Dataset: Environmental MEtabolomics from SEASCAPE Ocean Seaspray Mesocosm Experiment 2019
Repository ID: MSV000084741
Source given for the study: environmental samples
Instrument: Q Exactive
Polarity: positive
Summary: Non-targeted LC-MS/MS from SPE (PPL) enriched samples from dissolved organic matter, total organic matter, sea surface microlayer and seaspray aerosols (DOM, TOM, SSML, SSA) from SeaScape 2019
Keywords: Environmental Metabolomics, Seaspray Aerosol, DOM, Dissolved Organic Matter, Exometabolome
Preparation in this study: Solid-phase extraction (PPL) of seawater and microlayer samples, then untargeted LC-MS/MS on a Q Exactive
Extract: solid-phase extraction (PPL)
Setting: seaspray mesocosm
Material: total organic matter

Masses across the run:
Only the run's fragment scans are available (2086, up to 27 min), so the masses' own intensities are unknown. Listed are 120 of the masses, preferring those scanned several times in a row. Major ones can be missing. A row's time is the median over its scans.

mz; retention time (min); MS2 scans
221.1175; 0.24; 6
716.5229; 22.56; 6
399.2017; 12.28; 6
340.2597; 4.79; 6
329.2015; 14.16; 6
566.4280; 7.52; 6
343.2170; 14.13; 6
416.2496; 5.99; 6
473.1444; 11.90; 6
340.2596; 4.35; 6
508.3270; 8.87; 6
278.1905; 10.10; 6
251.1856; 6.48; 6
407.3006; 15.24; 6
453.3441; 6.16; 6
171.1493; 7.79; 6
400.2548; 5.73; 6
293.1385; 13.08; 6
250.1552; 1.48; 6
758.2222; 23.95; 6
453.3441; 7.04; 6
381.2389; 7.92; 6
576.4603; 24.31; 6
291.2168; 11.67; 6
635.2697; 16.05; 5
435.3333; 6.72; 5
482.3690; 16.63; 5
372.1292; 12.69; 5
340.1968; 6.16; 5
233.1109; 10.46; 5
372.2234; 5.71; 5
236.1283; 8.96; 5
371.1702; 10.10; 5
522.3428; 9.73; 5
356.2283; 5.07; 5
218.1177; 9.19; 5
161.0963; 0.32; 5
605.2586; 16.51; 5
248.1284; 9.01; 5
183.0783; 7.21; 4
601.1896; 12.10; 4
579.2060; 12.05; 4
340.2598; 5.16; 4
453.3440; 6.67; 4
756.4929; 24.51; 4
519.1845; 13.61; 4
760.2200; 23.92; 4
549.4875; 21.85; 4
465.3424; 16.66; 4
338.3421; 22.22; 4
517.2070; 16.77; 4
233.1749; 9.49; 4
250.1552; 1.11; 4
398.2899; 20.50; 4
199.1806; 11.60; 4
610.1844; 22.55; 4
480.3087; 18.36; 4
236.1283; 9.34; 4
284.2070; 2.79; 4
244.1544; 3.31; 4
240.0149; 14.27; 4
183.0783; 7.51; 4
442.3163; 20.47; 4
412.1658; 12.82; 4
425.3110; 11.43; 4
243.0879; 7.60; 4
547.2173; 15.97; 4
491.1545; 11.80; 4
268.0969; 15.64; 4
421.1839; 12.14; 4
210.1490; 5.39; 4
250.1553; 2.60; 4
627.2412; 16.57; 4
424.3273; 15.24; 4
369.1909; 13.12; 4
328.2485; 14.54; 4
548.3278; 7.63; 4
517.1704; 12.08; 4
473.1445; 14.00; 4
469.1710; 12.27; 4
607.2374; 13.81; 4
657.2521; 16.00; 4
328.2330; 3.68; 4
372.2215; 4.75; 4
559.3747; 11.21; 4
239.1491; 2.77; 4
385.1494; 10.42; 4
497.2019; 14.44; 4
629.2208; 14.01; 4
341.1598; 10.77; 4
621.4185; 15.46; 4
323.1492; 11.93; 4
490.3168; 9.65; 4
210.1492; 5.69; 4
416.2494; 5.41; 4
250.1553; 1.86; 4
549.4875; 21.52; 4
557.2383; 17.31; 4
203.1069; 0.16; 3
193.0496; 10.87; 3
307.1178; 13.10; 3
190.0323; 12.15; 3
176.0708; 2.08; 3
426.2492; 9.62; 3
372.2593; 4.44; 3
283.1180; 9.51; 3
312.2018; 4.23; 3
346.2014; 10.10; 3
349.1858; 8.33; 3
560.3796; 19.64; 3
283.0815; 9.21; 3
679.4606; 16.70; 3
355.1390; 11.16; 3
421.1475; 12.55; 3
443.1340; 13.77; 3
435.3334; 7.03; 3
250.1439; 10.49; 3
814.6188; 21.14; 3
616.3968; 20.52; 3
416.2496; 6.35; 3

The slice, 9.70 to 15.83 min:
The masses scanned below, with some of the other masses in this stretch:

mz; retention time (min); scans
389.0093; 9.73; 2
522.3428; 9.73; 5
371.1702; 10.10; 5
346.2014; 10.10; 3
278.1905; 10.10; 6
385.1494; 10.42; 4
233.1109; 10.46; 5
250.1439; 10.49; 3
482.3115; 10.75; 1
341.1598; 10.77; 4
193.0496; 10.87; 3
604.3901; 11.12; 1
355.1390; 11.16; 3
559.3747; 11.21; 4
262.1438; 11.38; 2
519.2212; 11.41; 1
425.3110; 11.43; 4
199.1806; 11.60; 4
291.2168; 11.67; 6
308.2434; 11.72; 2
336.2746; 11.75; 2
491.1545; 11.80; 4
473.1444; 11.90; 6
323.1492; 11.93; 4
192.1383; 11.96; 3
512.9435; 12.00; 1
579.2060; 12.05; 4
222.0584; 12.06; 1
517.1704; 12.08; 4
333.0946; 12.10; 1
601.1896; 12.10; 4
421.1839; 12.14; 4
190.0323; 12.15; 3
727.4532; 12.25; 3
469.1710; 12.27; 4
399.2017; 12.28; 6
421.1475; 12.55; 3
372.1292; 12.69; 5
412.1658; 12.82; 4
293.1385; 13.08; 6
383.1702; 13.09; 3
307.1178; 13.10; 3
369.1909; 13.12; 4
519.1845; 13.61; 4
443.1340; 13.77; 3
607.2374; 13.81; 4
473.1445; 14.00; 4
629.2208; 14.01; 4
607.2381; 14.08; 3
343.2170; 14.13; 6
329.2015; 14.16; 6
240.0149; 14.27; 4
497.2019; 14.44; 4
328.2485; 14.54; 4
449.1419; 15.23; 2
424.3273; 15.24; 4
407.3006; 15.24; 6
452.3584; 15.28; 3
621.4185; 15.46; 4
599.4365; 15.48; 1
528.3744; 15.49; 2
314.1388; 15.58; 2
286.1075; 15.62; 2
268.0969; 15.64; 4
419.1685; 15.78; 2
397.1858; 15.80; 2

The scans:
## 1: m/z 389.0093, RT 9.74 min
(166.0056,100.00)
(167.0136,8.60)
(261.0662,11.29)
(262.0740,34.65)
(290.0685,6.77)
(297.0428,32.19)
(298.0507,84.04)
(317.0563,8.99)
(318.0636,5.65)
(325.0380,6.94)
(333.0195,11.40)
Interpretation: C18H11Cl2N2O4+; most likely C18H10Cl2N2O4 as [M+H]+. No structure assigned.
Peak formulas, by exact mass:
  166.0056 C8H5ClNO+
  261.0662 C16H9N2O2+ (C2H2Cl2O2 lost)
  262.0740 C16H10N2O2+•
  297.0428 C16H10ClN2O2+ (C2HClO2 lost)
  298.0507 C16H11ClN2O2+•
  325.0380 C17H10ClN2O3+ (CHClO lost)
  333.0195 C16H11Cl2N2O2+ (C2O2 lost)

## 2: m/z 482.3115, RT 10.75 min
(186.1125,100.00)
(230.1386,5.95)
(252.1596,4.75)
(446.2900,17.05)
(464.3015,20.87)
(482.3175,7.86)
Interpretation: Composition C26H44NO7+; not identified further.
Peak formulas, by exact mass:
  186.1125 C9H16NO3+
  230.1386 C11H20NO4+
  252.1596 C14H22NO3+
  446.2900 C26H40NO5+ (2 H2O lost)
  464.3015 C26H42NO6+ (H2O lost)

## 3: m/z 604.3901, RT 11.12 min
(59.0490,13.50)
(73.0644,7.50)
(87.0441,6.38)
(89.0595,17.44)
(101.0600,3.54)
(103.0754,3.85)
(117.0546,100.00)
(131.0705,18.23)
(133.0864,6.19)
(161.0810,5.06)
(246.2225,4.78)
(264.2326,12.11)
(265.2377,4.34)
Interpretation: C27H58NO13+; most likely C27H54O13 as [M+NH4]+. No structure assigned.
Peak formulas, by exact mass:
  59.0490 C3H7O+
  73.0644 C4H9O+
  87.0441 C4H7O2+
  89.0595 C4H9O2+
  117.0546 C5H9O3+
  131.0705 C6H11O3+
  133.0864 C6H13O3+
  161.0810 C7H13O4+
  246.2225 C17H28N+
  264.2326 C17H30NO+
Ranked candidates for C27H54O13 [M+NH4]+:
  CCCCOCCOCCOCCOCCOCCOCCOCCOCCOCCOCCOCC(=O)OC (18%)
  CC(C)(C)OC(=O)CCOCCOCCOCCOCCOCCOCCOCCOCCOCCOCCO (11%)
  not listed (71%)

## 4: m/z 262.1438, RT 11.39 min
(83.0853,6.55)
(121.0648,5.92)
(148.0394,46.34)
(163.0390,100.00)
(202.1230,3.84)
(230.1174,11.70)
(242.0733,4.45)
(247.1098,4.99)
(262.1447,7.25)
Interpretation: Composition C15H20NO3+; not identified further. Class: Benzene and substituted derivatives.
Peak formulas, by exact mass:
  83.0853 C6H11+ (C9H9NO3 lost)
  121.0648 C8H9O+ (C7H11NO2 lost)
  148.0394 C8H6NO2+ (C7H14O lost)
  163.0390 C9H7O3+ (C6H13N lost)
  230.1174 C14H16NO2+ (CH4O lost)
  262.1447 C15H20NO3+ precursor

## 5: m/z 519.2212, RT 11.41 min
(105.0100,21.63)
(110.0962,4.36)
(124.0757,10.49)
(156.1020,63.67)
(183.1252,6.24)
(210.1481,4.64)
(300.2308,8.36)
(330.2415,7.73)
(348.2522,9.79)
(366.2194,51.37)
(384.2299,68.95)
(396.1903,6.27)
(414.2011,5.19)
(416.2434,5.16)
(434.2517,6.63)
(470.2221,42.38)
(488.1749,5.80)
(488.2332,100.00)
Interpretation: Small ions: 156.1020 C8H14NO2+, 124.0757 C7H10NO+.

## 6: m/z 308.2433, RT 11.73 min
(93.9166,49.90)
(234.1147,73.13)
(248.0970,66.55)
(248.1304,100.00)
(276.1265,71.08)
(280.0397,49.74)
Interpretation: Best ion formula, uncertain: C15H34NO5+. This ion alone may not settle the call.

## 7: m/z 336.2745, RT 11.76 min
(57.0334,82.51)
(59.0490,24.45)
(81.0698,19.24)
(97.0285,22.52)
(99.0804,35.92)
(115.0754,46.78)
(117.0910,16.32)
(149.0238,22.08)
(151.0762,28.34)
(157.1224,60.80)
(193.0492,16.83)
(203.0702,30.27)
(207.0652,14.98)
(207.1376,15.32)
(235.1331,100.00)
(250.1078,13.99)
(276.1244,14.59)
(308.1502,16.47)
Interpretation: C17H38NO5+; most likely C17H34O5 as [M+NH4]+. No structure assigned.

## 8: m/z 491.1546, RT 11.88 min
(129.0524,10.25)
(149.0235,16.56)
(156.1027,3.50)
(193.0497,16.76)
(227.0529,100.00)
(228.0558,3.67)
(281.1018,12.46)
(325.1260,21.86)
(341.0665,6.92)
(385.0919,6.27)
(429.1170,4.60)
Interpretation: Composition C24H27O11+; not identified further. This scan alone may not settle the call.

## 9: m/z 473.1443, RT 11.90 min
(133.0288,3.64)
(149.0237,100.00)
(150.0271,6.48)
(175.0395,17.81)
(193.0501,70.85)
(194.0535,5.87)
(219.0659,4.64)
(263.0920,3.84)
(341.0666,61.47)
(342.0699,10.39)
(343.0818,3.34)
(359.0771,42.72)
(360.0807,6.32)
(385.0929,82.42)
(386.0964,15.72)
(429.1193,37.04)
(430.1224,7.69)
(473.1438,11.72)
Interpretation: Tentatively O=C1OCCOCCOC(=O)c2cccc(c2)C(=O)OCCOCCOC(=O)c2cccc1c2 or a related isomer (C24H24O10, [M+H]+).
Peak formulas, by exact mass:
  149.0237 C8H5O3+
  175.0395 C10H7O3+
  193.0501 C10H9O4+
  219.0659 C12H11O4+
  341.0666 C18H13O7+ (C6H12O3 lost)
  359.0771 C18H15O8+ (C6H10O2 lost)
  385.0929 C20H17O8+ (C4H8O2 lost)
  429.1193 C22H21O9+ (C2H4O lost)
  473.1438 C24H25O10+ precursor

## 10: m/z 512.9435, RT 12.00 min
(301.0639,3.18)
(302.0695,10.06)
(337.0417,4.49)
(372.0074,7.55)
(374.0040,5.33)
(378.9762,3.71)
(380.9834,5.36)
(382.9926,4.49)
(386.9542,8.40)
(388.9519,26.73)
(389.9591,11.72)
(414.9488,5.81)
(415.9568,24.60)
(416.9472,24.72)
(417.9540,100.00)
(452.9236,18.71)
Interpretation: Likely inorganic or metal-containing ion.

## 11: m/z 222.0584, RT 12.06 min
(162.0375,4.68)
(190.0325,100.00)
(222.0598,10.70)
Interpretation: [M+H]+ of C11H11NO2S, probably methyl 3-(1,3-benzothiazol-2-yl)propanoate, COC(=O)CCc1nc2ccccc2s1.
Peak formulas, by exact mass:
  162.0375 C9H8NS+ (*CCc1nc2ccccc2s1)
  190.0325 C10H8NOS+ (CH4O lost)
  222.0598 C11H12NO2S+ precursor
Ranked candidates for C11H11NO2S [M+H]+:
  methyl 3-(1,3-benzothiazol-2-yl)propanoate, COC(=O)CCc1nc2ccccc2s1 (72%)
  not listed (28%)

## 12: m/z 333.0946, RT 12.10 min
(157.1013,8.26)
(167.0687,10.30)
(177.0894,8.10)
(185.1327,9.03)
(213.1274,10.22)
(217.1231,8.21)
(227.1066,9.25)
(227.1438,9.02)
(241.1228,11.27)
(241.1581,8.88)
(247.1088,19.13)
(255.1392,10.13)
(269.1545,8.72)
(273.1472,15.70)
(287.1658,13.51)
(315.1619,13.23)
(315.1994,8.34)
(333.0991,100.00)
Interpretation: Likely calcium adduct ion: CaC15H21N2O2S+.

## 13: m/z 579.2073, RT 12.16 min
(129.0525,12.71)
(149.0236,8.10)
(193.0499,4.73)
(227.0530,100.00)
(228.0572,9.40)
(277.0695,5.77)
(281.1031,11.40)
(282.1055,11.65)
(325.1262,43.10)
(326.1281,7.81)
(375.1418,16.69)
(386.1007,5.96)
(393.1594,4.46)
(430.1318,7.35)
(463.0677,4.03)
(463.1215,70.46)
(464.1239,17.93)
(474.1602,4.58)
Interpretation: C26H36NaO13+; most likely C26H36O13 as [M+Na]+. No structure assigned. This scan alone may not settle the call.
Peak formulas, by exact mass:
  129.0525 C4H10NaO3+
  149.0236 C8H5O3+
  193.0499 C10H9O4+
  227.0530 C8H12NaO6+
  325.1262 C14H22NaO7+
  375.1418 C18H24NaO7+
  393.1594 C13H29O13+ (C13H7Na lost)
  463.1215 C20H24NaO11+ (C6H12O2 lost)

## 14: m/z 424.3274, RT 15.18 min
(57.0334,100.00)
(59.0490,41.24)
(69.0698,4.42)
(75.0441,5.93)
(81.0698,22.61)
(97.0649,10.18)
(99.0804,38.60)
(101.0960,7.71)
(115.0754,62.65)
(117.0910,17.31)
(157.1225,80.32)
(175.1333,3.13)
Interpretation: Tentatively C=CCOCC(C)OCC(C)OCC(C)OCC(C)OCC(C)OCC(C)O (C21H42O7, [M+NH4]+).
Peak formulas, by exact mass:
  57.0334 C3H5O+
  59.0490 C3H7O+
  69.0698 C5H9+
  75.0441 C3H7O2+
  81.0698 C6H9+
  97.0649 C6H9O+
  99.0804 C6H11O+
  101.0960 C6H13O+
  115.0754 C6H11O2+
  117.0910 C6H13O2+
  157.1225 C9H17O2+
Ranked candidates for C21H42O7 [M+NH4]+:
  C=CCOCC(C)OCC(C)OCC(C)OCC(C)OCC(C)OCC(C)O (62%)
  C=CCOC(C)COC(C)COC(C)COC(C)COC(C)COC(C)CO (in silico) (3%)
  not listed (35%)

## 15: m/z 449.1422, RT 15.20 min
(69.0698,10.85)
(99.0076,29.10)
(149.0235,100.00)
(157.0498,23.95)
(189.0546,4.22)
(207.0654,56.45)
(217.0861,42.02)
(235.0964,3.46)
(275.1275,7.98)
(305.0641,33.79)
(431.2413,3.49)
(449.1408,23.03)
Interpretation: Best ion formula, uncertain: C20H26NaO10+.
Peak formulas, by exact mass:
  69.0698 C5H9+
  99.0076 C4H3O3+
  149.0235 C8H5O3+
  157.0498 C7H9O4+
  189.0546 C11H9O3+
  207.0654 C11H11O4+
  217.0861 C13H13O3+
  275.1275 C16H19O4+ (C4H7NaO6 lost)
  305.0641 C13H14NaO7+ (C7H12O3 lost)
  449.1408 C20H26NaO10+ precursor

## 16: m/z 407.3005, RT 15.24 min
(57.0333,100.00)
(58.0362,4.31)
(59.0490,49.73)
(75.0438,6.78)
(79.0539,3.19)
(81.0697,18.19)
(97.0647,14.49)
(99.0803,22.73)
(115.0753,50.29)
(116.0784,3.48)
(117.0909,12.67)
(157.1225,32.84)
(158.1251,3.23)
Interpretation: Appears at about the same time as scan 14, and the two masses fit one molecule, C21H42O7, as [M+NH4]+ there and [M+H]+ here. Tentatively C=CCOCC(C)OCC(C)OCC(C)OCC(C)OCC(C)OCC(C)O (C21H42O7, [M+H]+).
Peak formulas, by exact mass:
  57.0333 C3H5O+
  59.0490 C3H7O+
  75.0438 C3H7O2+
  81.0697 C6H9+
  97.0647 C6H9O+
  99.0803 C6H11O+
  115.0753 C6H11O2+
  117.0909 C6H13O2+
  157.1225 C9H17O2+
Ranked candidates for C21H42O7 [M+H]+:
  C=CCOCC(C)OCC(C)OCC(C)OCC(C)OCC(C)OCC(C)O (55%)
  not listed (45%)

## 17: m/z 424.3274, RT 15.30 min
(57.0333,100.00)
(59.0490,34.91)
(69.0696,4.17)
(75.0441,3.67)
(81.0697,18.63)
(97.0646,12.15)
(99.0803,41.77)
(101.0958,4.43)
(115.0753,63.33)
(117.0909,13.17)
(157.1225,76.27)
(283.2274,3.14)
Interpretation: Tentatively C=CCOCC(C)OCC(C)OCC(C)OCC(C)OCC(C)OCC(C)O (C21H42O7, [M+NH4]+). Class: Organooxygen compounds.
Peak formulas, by exact mass:
  57.0333 C3H5O+
  59.0490 C3H7O+
  69.0696 C5H9+
  81.0697 C6H9+
  97.0646 C6H9O+
  99.0803 C6H11O+
  101.0958 C6H13O+
  115.0753 C6H11O2+
  117.0909 C6H13O2+
  157.1225 C9H17O2+
Ranked candidates for C21H42O7 [M+NH4]+:
  C=CCOCC(C)OCC(C)OCC(C)OCC(C)OCC(C)OCC(C)O (62%)
  C=CCOC(C)COC(C)COC(C)COC(C)COC(C)COC(C)CO (in silico) (3%)
  not listed (35%)

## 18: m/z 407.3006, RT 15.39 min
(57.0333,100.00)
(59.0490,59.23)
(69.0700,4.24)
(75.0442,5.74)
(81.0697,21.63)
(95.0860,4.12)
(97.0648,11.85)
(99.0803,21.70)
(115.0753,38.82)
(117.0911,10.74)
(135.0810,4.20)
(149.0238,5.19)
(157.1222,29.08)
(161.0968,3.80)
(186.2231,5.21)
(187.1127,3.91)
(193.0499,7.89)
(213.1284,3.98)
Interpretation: This mass peaks at the same time as that of scan 14, and together they fit one molecule, C21H42O7, as [M+NH4]+ there and [M+H]+ here. Tentatively C=CCOCC(C)OCC(C)OCC(C)OCC(C)OCC(C)OCC(C)O (C21H42O7, [M+H]+). Class: Organooxygen compounds.
Peak formulas, by exact mass:
  57.0333 C3H5O+
  59.0490 C3H7O+
  69.0700 C5H9+
  75.0442 C3H7O2+
  81.0697 C6H9+
  95.0860 C7H11+
  97.0648 C6H9O+
  99.0803 C6H11O+
  115.0753 C6H11O2+
  117.0911 C6H13O2+
  135.0810 C9H11O+
  157.1222 C9H17O2+
Ranked candidates for C21H42O7 [M+H]+:
  C=CCOCC(C)OCC(C)OCC(C)OCC(C)OCC(C)OCC(C)O (53%)
  not listed (47%)

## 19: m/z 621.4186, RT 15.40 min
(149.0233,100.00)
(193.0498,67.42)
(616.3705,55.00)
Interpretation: Tentatively PPG (10), CC(O)COC(C)COC(C)COC(C)COC(C)COC(C)COC(C)COC(C)COC(C)COC(C)CO or a related isomer (C30H62O11, [M+Na]+). Class: Organooxygen compounds. This ion alone may not settle the call.
Peak formulas, by exact mass:
  149.0233 C8H5O3+
  193.0498 C10H9O4+

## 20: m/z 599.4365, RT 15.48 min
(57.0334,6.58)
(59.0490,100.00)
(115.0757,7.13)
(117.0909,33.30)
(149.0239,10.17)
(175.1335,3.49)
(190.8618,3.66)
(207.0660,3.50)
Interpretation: Appears at about the same time as scan 19, and the two masses fit one molecule, C30H62O11, as [M+Na]+ there and [M+H]+ here. [M+H]+ of C30H62O11. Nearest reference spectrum PPG (10), CC(O)COC(C)COC(C)COC(C)COC(C)COC(C)COC(C)COC(C)COC(C)COC(C)CO; the fit is partial, so an isomer is as likely.
Peak formulas, by exact mass:
  57.0334 C3H5O+
  59.0490 C3H7O+
  115.0757 C6H11O2+
  117.0909 C6H13O2+
  175.1335 C9H19O3+

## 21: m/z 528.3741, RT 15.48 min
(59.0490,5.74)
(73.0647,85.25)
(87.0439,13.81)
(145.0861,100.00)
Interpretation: C25H54NO10+; most likely C25H50O10 as [M+NH4]+. No structure assigned.
Peak formulas, by exact mass:
  59.0490 C3H7O+
  73.0647 C4H9O+
  87.0439 C4H7O2+
  145.0861 C7H13O3+

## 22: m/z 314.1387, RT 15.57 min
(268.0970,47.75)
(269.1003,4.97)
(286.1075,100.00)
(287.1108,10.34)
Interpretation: [M+H]+ of C18H19NO4, probably Coumarin 314, CCOC(=O)c1cc2cc3c4c(c2oc1=O)CCCN4CCC3.
Peak formulas, by exact mass:
  268.0970 C16H14NO3+ (C2H6O lost)
  286.1075 C16H16NO4+ (C2H4 lost)
Ranked candidates for C18H19NO4 [M+H]+:
  Coumarin 314, CCOC(=O)c1cc2cc3c4c(c2oc1=O)CCCN4CCC3 (86%)
  not listed (14%)

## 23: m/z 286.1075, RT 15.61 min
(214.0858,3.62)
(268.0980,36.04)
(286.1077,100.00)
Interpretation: C16H16NO4+; most likely C16H15NO4 as [M+H]+. No structure assigned.

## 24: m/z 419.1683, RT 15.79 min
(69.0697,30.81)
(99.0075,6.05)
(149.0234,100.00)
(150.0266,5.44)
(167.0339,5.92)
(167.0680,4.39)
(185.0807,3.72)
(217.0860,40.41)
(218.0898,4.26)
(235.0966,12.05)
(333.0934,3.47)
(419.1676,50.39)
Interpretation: Best ion formula, uncertain: C20H28NaO8+. This ion alone may not settle the call.
Peak formulas, by exact mass:
  69.0697 C5H9+
  99.0075 C4H3O3+
  149.0234 C8H5O3+
  167.0339 C8H7O4+
  167.0680 C7H12NaO3+
  217.0860 C13H13O3+
  235.0966 C13H15O4+ (C7H13NaO4 lost)
  419.1676 C20H28NaO8+ precursor

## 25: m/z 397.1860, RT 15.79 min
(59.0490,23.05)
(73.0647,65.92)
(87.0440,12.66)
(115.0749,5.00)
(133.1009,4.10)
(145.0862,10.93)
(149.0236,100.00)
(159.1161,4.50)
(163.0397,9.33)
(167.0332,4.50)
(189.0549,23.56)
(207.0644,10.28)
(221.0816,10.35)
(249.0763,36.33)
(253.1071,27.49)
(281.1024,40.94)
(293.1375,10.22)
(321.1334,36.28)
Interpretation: C20H29O8+; most likely C20H28O8 as [M+H]+. No structure assigned.
Peak formulas, by exact mass:
  59.0490 C3H7O+
  73.0647 C4H9O+
  87.0440 C4H7O2+
  115.0749 C6H11O2+
  133.1009 C10H13+
  145.0862 C7H13O3+
  149.0236 C8H5O3+
  159.1161 C12H15+
  163.0397 C9H7O3+
  167.0332 C8H7O4+
  189.0549 C11H9O3+
  207.0644 C11H11O4+ (C9H18O4 lost)
  221.0816 C12H13O4+ (C8H16O4 lost)
  249.0763 C13H13O5+ (C7H16O3 lost)
  253.1071 C13H17O5+ (C7H12O3 lost)
  281.1024 C14H17O6+ (C6H12O2 lost)
  293.1375 C16H21O5+ (C4H8O3 lost)
  321.1334 C17H21O6+ (C3H8O2 lost)

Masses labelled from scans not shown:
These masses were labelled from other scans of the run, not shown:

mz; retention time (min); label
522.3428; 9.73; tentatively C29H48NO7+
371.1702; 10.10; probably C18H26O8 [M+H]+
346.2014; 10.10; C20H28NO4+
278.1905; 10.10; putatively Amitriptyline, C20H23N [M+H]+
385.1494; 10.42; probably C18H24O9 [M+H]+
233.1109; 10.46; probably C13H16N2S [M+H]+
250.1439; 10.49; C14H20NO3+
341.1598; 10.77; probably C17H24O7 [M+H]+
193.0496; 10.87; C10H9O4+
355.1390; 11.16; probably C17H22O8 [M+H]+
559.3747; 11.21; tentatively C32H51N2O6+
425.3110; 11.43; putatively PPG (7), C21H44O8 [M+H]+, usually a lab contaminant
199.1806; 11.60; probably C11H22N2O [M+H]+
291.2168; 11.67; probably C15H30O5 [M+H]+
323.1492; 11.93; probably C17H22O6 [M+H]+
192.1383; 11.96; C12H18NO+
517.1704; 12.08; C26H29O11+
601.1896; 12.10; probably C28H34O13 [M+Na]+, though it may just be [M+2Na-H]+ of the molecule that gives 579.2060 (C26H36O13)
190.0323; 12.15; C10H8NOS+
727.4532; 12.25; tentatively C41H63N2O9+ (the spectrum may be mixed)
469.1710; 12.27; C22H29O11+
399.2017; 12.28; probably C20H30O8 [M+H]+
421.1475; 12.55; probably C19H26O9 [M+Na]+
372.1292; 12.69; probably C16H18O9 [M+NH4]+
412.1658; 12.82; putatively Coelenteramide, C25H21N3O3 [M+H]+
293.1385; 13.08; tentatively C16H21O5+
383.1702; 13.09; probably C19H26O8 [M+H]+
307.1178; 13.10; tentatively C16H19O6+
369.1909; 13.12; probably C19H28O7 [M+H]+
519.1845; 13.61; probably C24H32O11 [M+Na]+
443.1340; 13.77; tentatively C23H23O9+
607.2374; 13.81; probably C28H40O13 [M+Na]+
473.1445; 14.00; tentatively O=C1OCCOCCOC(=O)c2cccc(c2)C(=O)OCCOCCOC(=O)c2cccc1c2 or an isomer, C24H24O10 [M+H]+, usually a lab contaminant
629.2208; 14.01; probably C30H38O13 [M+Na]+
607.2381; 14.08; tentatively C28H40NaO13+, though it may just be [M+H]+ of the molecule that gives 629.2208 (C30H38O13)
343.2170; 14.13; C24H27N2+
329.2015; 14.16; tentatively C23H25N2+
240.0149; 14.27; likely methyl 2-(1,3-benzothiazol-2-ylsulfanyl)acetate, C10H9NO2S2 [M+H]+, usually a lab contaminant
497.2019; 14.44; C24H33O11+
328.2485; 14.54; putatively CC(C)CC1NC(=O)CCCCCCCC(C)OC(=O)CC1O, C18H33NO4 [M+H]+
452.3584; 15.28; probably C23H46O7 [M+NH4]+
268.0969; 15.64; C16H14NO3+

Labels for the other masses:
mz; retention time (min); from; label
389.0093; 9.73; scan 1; probably C18H10Cl2N2O4 [M+H]+
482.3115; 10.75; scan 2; C26H44NO7+
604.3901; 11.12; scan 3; probably C27H54O13 [M+NH4]+
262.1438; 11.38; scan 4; C15H20NO3+
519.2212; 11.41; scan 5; no label
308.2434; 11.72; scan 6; tentatively C15H34NO5+
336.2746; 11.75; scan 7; probably C17H34O5 [M+NH4]+
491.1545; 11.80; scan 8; probably C24H27O11+
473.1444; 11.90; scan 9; tentatively O=C1OCCOCCOC(=O)c2cccc(c2)C(=O)OCCOCCOC(=O)c2cccc1c2 or an isomer, C24H24O10 [M+H]+, usually a lab contaminant
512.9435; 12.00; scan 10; probably an inorganic or metal-containing ion
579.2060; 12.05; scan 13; probably C26H36O13 [M+Na]+
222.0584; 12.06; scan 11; likely methyl 3-(1,3-benzothiazol-2-yl)propanoate, C11H11NO2S [M+H]+
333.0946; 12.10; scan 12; probably a calcium adduct ion
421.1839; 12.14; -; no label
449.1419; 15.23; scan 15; tentatively C20H26NaO10+
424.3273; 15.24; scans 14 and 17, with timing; probably [M+NH4]+ of the molecule that gives 407.3006 (tentatively C=CCOCC(C)OCC(C)OCC(C)OCC(C)OCC(C)OCC(C)O), usually a lab contaminant
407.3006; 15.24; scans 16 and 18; tentatively C=CCOCC(C)OCC(C)OCC(C)OCC(C)OCC(C)OCC(C)O, C21H42O7 [M+H]+, usually a lab contaminant
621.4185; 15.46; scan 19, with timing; probably [M+Na]+ of the molecule that gives 599.4365 (tentatively PPG (10) or an isomer), usually a lab contaminant
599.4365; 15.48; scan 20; tentatively PPG (10) or an isomer, C30H62O11 [M+H]+, usually a lab contaminant
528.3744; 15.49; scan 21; probably C25H50O10 [M+NH4]+
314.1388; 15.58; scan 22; likely Coumarin 314, C18H19NO4 [M+H]+, usually a lab contaminant
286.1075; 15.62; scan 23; probably C16H15NO4 [M+H]+
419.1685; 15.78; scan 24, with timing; probably [M+Na]+ of the molecule that gives 397.1858 (C20H28O8)
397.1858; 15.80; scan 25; probably C20H28O8 [M+H]+

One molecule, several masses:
- At 15.24 min, 2 masses probably come from one molecule, tentatively C=CCOCC(C)OCC(C)OCC(C)OCC(C)OCC(C)OCC(C)O (C21H42O7), usually a lab contaminant: 407.3006 [M+H]+ and 424.3273 [M+NH4]+.
- At 15.48 min, 2 masses probably come from one molecule, tentatively PPG (10) or an isomer (C30H62O11), usually a lab contaminant: 599.4365 [M+H]+ and 621.4185 [M+Na]+.
- At 15.80 min, 2 masses probably come from one molecule, C20H28O8: 397.1858 [M+H]+ and 419.1685 [M+Na]+.